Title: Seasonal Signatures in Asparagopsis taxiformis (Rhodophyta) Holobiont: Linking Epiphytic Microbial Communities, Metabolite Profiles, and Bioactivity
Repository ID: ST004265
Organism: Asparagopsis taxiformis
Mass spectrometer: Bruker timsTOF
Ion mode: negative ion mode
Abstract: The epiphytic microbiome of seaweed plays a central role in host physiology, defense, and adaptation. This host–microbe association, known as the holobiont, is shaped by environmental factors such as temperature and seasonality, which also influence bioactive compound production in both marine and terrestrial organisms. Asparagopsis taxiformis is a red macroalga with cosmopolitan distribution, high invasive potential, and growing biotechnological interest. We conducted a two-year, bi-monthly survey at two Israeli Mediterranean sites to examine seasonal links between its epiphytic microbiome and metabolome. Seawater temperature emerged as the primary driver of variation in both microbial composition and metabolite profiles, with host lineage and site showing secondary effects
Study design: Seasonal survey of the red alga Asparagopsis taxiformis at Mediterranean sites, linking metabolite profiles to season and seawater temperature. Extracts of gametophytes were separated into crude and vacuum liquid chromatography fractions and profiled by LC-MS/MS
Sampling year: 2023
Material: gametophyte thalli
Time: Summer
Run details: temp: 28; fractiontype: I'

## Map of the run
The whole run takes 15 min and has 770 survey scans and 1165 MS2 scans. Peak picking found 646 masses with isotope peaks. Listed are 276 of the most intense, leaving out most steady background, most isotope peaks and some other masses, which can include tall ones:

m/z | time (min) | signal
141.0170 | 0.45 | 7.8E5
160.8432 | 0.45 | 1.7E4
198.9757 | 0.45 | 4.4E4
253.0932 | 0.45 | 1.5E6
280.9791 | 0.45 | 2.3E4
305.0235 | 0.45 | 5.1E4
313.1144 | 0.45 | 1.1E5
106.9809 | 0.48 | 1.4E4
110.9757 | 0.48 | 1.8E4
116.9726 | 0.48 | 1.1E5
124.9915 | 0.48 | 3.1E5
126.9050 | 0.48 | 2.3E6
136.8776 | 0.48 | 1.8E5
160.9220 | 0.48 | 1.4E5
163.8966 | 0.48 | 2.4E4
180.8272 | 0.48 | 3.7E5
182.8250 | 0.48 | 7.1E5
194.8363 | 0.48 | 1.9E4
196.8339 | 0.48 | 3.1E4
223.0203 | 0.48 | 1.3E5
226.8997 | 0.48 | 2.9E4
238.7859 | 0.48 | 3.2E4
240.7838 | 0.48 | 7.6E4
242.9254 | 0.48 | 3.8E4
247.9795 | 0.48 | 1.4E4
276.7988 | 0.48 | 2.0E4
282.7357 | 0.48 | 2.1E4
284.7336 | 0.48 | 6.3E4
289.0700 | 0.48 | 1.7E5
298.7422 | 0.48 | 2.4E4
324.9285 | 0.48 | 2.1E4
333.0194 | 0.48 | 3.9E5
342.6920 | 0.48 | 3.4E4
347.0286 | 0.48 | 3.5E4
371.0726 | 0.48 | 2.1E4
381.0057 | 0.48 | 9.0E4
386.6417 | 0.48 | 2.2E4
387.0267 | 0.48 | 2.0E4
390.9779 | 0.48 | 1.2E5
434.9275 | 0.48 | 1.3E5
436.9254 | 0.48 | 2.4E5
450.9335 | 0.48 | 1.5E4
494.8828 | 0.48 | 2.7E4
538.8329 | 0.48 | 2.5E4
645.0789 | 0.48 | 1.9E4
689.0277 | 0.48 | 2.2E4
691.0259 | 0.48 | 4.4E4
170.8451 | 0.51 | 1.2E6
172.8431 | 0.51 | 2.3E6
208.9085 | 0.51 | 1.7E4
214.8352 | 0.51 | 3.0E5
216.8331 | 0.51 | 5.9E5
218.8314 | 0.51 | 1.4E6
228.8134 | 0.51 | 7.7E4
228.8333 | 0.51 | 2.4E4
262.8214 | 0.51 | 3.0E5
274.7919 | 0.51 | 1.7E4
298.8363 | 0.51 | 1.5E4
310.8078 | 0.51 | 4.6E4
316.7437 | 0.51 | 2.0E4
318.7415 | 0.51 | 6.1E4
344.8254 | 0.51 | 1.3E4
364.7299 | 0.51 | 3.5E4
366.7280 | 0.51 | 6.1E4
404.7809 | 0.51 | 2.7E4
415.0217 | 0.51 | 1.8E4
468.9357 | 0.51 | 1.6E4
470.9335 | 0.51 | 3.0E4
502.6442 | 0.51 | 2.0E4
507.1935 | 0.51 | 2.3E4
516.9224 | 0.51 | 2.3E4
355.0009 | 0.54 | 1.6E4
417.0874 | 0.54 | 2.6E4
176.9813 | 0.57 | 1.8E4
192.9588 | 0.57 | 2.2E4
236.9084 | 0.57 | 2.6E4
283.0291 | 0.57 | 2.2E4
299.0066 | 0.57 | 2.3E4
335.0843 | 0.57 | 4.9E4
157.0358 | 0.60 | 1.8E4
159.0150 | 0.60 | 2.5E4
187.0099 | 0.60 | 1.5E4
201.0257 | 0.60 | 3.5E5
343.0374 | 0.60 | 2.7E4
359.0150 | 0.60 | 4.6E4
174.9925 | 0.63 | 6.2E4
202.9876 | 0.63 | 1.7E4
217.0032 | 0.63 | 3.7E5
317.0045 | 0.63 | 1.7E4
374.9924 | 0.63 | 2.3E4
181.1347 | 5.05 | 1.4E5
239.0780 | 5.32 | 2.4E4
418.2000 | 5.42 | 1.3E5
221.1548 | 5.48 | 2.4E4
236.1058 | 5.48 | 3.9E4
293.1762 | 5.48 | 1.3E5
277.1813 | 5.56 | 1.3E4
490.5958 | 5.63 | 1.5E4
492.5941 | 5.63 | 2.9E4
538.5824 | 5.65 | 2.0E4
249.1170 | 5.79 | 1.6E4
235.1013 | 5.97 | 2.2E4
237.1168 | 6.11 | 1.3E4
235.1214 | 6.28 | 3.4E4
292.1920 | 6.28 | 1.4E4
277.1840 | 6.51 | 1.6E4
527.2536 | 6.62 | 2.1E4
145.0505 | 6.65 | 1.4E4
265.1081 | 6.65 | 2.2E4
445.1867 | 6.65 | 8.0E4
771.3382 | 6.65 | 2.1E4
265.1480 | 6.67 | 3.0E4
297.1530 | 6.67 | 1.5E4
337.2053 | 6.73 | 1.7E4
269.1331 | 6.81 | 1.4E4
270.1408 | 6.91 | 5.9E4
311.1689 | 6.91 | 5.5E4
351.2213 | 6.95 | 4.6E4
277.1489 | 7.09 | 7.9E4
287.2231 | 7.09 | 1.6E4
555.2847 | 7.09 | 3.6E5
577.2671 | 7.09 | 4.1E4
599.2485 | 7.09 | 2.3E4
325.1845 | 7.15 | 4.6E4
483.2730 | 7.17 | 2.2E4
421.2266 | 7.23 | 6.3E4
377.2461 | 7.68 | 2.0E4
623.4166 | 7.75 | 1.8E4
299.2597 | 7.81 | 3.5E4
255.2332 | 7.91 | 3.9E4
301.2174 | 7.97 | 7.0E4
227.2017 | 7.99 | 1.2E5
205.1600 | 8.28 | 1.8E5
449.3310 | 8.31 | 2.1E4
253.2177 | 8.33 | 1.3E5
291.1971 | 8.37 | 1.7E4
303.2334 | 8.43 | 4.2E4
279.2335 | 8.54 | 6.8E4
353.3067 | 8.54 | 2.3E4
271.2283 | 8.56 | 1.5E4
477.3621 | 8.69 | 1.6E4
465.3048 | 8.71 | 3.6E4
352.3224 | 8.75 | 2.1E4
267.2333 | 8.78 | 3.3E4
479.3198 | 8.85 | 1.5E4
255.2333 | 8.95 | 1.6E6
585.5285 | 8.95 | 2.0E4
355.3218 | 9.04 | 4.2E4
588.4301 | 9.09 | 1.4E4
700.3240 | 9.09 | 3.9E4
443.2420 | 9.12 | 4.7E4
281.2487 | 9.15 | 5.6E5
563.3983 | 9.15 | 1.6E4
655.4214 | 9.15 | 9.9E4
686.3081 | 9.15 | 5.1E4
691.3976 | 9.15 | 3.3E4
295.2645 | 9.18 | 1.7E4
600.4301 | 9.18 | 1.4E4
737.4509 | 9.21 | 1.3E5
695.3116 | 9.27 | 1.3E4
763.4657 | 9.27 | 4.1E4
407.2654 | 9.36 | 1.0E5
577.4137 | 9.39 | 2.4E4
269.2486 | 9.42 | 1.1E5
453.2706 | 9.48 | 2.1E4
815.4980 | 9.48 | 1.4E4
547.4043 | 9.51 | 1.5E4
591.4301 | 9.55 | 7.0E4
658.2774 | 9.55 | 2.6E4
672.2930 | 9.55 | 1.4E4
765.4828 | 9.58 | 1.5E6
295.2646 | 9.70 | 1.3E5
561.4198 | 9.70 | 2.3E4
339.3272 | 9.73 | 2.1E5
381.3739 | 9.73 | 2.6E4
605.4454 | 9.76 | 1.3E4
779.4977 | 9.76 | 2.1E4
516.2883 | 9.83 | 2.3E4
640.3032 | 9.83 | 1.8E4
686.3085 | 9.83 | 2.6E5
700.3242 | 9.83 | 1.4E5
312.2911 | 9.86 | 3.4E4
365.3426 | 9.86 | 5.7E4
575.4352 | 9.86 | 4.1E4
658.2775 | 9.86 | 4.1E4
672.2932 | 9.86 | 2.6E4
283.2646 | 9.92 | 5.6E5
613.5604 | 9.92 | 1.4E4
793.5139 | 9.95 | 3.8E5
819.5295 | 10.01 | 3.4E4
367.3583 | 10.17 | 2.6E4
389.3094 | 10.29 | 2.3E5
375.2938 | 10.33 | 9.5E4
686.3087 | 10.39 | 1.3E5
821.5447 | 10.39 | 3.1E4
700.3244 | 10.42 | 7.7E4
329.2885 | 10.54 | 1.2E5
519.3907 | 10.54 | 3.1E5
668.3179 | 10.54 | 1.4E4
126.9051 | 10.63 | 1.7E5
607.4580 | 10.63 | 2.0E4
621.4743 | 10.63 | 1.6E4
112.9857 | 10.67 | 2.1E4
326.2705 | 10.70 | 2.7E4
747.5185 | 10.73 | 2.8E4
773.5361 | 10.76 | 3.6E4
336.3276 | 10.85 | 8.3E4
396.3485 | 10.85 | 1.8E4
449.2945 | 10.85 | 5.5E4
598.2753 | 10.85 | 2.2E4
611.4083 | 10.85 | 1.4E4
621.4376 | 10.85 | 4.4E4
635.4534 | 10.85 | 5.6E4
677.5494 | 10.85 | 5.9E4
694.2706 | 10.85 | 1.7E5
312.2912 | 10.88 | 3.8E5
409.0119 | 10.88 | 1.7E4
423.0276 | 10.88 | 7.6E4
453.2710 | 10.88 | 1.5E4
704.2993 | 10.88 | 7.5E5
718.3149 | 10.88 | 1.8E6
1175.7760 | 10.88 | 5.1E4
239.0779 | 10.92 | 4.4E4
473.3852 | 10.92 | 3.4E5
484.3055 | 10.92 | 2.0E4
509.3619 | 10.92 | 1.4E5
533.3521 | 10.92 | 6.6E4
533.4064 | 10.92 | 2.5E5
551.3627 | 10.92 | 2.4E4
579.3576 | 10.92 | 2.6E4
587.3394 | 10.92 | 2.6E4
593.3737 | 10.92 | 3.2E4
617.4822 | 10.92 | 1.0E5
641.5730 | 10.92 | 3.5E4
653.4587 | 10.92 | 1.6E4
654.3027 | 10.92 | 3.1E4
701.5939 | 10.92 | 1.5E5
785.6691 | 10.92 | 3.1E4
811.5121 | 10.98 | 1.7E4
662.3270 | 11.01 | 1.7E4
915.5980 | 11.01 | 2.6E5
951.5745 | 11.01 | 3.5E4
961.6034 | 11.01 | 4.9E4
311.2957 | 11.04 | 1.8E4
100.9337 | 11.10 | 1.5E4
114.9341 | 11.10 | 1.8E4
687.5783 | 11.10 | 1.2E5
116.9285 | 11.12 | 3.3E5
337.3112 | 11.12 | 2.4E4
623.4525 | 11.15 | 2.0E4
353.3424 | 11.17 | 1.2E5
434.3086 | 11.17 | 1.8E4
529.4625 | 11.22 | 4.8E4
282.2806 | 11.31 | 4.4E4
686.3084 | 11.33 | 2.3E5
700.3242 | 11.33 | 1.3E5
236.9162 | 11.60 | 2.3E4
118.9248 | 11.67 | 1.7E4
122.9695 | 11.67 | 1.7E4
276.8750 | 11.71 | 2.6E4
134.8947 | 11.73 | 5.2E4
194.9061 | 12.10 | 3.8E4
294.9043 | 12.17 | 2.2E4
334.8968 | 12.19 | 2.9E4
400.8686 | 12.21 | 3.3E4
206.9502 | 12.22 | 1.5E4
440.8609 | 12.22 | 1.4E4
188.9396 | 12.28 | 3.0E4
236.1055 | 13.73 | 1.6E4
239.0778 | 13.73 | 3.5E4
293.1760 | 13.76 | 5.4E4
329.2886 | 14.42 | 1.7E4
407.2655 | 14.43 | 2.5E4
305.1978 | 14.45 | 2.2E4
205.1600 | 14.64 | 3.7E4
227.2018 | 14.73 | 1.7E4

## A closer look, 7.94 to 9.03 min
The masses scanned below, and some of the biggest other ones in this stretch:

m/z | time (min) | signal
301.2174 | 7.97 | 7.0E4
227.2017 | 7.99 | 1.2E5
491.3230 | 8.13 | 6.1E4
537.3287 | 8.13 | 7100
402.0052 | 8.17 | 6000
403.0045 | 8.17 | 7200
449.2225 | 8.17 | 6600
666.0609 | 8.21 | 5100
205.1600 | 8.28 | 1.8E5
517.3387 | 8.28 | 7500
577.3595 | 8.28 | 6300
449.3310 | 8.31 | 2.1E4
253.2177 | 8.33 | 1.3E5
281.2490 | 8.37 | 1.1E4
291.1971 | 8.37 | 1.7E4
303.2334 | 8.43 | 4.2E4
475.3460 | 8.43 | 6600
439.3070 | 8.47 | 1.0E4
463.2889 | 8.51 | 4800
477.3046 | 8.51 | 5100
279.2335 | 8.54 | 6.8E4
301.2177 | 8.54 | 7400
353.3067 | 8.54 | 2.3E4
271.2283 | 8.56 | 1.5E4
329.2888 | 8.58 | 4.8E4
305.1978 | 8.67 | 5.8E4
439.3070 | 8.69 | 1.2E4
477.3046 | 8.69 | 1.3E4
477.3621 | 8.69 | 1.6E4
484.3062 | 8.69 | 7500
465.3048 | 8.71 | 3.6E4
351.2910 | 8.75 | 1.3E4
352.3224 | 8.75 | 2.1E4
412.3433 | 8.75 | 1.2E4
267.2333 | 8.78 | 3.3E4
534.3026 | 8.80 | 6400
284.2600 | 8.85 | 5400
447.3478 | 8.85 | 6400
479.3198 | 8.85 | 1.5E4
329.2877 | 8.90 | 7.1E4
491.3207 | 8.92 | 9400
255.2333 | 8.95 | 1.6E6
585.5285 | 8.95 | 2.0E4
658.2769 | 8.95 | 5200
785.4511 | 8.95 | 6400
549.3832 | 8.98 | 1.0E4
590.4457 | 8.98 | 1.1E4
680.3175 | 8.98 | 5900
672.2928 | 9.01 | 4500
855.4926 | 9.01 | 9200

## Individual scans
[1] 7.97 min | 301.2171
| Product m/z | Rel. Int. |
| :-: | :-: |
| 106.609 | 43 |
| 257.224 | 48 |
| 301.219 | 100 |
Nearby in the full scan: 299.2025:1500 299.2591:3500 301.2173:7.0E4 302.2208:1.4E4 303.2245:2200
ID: Composition C20H29O2-; not identified further. A better scan would help confirm this.

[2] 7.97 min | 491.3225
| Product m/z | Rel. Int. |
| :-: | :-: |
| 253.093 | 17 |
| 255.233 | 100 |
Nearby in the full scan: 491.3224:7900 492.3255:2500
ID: C25H47O9-; most likely C25H48O9 as [M-H]-. No structure assigned. A better scan would help confirm this. Estimated probability 0.74.
Assigned peaks: 253.093 C9H17O8-; 255.233 C16H31O2-

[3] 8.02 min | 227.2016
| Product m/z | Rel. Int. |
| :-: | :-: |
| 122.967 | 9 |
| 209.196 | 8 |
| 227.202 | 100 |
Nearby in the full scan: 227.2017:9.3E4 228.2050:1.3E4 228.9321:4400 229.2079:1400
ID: Tentative composition C14H27O2-.

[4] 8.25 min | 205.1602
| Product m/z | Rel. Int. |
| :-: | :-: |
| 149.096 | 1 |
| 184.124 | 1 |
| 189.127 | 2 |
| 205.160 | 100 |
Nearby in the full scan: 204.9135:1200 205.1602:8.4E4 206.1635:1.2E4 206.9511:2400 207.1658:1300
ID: Composition C14H21O-; not identified further. A better scan would help confirm this.

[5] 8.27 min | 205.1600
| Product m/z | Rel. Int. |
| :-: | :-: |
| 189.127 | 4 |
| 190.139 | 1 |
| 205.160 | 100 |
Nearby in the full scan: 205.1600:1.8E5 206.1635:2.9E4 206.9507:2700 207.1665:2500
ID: Composition C14H21O-; not identified further. A better scan would help confirm this.

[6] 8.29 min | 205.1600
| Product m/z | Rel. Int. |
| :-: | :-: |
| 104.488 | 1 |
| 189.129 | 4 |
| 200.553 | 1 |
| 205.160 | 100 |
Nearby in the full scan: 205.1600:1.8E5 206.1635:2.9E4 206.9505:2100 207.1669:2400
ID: C14H21O-; most likely C14H22O as [M-H]-. No structure assigned. Estimated probability 0.93. Likely class: Benzene and substituted derivatives. A better scan would help confirm this.
Assigned peaks: 189.129 C13H17O-; 205.160 C14H21O- precursor
Ranked candidates for C14H22O [M-H]-: 2,4-di-tert-Butylphenol, CC(C)(C)c1ccc(O)c(C(C)(C)C)c1 (0.30); 2,6-Di-tert-butylphenol, CC(C)(C)c1cccc(C(C)(C)C)c1O (0.17); 2,5-Di-tert-butylphenol, CC(C)(C)c1ccc(C(C)(C)C)c(O)c1 (0.15); 3,5-Di-tert-butylphenol, CC(C)(C)c1cc(O)cc(C(C)(C)C)c1 (0.07); 3,4-ditert-butylphenol, CC(C)(C)c1ccc(O)cc1C(C)(C)C (0.03); none of these (0.28)

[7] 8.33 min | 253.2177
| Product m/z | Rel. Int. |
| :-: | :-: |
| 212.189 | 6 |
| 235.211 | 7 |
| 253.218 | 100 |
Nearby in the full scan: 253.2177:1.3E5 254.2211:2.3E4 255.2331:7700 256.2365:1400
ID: Composition C16H29O2-; not identified further. A better scan would help confirm this.

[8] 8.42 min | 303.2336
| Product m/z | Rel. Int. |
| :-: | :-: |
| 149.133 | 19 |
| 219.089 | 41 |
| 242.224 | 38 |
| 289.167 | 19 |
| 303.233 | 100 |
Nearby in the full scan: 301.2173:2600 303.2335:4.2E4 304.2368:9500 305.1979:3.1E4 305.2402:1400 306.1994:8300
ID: Tentative composition C20H31O2-.

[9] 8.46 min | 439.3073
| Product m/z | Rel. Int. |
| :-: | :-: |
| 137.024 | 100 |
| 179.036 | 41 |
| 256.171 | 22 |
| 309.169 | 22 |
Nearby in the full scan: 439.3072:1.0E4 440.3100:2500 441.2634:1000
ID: Tentative composition C25H43O6-. A better scan would help confirm this. Estimated probability 0.70.
Assigned peaks: 137.024 C7H5O3-

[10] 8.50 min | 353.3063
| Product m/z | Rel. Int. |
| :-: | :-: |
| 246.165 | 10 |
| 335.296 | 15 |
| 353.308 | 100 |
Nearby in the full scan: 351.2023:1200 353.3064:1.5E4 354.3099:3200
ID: Composition C22H41O3-; not identified further. A better scan would help confirm this. Estimated probability 0.97.
Assigned peaks: 335.296 C22H39O2-; 353.308 C22H41O3- precursor
Ranked candidates for C22H42O3 [M-H]-: 11-oxodocosanoic acid, CCCCCCCCCCCC(=O)CCCCCCCCCC(=O)O (0.25); 13-oxodocosanoic acid, CCCCCCCCCC(=O)CCCCCCCCCCCC(=O)O (0.10); 12-oxodocosanoic acid, CCCCCCCCCCC(=O)CCCCCCCCCCC(=O)O (0.03); none of these (0.62)

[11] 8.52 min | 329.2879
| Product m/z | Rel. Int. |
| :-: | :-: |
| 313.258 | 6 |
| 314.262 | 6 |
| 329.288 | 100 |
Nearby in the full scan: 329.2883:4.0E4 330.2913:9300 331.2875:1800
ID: Tentative composition C20H41OS-. A better scan would help confirm this. Estimated probability 0.78.
Assigned peaks: 313.258 C19H37OS-; 329.288 C20H41OS- precursor

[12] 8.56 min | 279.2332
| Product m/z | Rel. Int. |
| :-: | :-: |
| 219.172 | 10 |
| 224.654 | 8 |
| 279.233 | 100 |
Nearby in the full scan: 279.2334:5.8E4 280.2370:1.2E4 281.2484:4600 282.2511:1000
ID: Composition C18H31O2-; not identified further. A better scan would help confirm this.

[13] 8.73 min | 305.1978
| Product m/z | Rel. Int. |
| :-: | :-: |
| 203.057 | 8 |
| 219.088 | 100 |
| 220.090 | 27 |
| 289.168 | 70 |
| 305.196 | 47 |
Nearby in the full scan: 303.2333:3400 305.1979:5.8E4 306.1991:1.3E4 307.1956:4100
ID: Tentative composition C15H29O6-. A better scan would help confirm this. Estimated probability 0.79.
Assigned peaks: 219.088 C9H15O6-; 305.196 C15H29O6- precursor

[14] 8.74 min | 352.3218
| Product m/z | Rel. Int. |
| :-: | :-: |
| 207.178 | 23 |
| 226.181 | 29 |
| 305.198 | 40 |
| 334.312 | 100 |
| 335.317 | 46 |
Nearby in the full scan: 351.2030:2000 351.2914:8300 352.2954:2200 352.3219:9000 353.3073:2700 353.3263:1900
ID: C22H42NO2-; most likely C22H43NO2 as [M-H]-. No structure assigned. Estimated probability 0.88.
Assigned peaks: 226.181 C13H24NO2-; 334.312 C22H40NO-

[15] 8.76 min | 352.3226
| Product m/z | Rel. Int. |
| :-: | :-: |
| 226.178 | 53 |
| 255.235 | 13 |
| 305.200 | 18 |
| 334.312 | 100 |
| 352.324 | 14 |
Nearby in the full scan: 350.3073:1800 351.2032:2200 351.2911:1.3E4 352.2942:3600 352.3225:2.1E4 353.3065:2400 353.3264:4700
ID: Composition C22H42NO2-; not identified further. A better scan would help confirm this. Estimated probability 0.94.
Assigned peaks: 334.312 C22H40NO-; 352.324 C22H42NO2- precursor

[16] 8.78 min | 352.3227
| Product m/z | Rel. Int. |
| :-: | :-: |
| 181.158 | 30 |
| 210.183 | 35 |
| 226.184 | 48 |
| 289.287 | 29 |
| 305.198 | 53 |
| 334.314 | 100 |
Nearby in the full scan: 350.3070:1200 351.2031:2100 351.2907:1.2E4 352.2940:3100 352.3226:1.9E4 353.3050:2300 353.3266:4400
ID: Composition C22H42NO2-; not identified further. A better scan would help confirm this.

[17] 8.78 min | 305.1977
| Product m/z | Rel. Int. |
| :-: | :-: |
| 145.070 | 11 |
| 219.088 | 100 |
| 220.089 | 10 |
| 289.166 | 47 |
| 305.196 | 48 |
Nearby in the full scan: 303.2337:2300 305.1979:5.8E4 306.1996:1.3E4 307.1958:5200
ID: Tentative composition C15H29O6-. A better scan would help confirm this. Estimated probability 0.79.
Assigned peaks: 219.088 C9H15O6-; 289.166 C14H25O6-; 305.196 C15H29O6- precursor

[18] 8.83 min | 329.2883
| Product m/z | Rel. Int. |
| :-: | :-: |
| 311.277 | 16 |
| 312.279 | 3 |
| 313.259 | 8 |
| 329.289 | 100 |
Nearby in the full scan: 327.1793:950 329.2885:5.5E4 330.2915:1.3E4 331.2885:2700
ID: Tentative composition C20H41OS-. A better scan would help confirm this. Estimated probability 0.77.
Assigned peaks: 311.277 C20H39S-; 329.289 C20H41OS- precursor

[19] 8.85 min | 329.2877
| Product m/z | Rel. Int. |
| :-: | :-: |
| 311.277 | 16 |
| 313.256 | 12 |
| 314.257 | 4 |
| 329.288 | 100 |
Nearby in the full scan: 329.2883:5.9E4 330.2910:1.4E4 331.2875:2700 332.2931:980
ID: Tentative composition C20H41OS-. A better scan would help confirm this. Estimated probability 0.77.
Assigned peaks: 311.277 C20H39S-; 313.256 C19H37OS-; 329.288 C20H41OS- precursor

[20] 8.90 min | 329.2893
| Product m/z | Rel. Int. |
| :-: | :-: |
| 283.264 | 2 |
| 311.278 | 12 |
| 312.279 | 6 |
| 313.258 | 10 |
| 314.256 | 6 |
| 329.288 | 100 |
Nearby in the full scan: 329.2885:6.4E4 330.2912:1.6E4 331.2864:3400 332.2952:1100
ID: Tentative composition C20H41OS-. A better scan would help confirm this. Estimated probability 0.79.
Assigned peaks: 311.278 C20H39S-; 313.258 C19H37OS-; 329.288 C20H41OS- precursor

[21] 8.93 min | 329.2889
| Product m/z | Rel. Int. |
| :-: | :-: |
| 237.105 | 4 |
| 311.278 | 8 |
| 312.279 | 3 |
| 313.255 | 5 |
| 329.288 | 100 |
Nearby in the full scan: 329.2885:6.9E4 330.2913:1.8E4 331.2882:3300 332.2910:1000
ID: Tentative composition C20H41OS-. A better scan would help confirm this.

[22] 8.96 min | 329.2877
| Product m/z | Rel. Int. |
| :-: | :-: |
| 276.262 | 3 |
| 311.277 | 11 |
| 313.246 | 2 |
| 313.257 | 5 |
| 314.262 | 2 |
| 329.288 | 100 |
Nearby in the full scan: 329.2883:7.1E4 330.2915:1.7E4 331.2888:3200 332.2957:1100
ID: Tentative composition C20H41OS-. A better scan would help confirm this. Estimated probability 0.79.
Assigned peaks: 311.277 C20H39S-; 313.257 C19H37OS-; 329.288 C20H41OS- precursor

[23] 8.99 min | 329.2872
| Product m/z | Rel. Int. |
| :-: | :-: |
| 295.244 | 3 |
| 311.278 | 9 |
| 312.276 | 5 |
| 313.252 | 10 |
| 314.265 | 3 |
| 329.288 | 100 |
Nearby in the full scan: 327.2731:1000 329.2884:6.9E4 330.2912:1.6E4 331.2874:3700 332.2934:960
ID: Tentative composition C20H41OS-. A better scan would help confirm this.

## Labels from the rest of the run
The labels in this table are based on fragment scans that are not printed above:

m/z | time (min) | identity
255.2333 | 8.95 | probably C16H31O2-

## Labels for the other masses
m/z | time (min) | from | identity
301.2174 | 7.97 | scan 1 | probably C20H29O2-
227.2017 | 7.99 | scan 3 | tentatively C14H27O2-
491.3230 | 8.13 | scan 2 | probably C25H48O9 [M-H]-
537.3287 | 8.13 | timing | probably [M+HCOO]- of the molecule that gives 491.3230 (C25H48O9)
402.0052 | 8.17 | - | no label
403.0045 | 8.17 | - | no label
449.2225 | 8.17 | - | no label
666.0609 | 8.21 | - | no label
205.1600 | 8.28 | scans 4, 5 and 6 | probably C14H22O [M-H]-
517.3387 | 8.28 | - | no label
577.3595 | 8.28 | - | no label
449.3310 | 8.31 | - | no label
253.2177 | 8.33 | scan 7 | probably C16H29O2-
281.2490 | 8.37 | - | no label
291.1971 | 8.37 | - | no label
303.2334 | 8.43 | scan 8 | tentatively C20H31O2-
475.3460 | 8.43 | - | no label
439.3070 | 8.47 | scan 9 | tentatively C25H43O6-
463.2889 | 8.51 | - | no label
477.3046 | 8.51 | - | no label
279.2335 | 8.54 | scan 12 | probably C18H31O2-
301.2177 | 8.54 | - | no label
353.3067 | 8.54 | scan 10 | probably C22H41O3-
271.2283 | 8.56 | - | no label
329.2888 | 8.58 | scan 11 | tentatively C20H41OS-
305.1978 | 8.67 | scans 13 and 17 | tentatively C15H29O6-
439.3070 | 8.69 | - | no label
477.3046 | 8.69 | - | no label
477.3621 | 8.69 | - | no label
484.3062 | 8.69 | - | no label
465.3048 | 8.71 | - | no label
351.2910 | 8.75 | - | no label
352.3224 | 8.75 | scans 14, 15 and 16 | probably C22H43NO2 [M-H]-
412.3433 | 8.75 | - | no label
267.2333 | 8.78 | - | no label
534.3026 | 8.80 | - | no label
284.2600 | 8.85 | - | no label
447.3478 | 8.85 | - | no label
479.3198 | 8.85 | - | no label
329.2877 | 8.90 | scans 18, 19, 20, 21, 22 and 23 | tentatively C20H41OS-
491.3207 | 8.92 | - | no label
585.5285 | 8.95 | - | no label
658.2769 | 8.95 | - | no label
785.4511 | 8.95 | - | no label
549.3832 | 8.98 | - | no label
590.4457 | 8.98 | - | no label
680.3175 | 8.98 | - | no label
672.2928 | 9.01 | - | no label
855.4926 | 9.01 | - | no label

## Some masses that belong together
- At 8.13 min, 2 masses probably come from one molecule, C25H48O9: 491.3230 [M-H]- and 537.3287 [M+HCOO]-.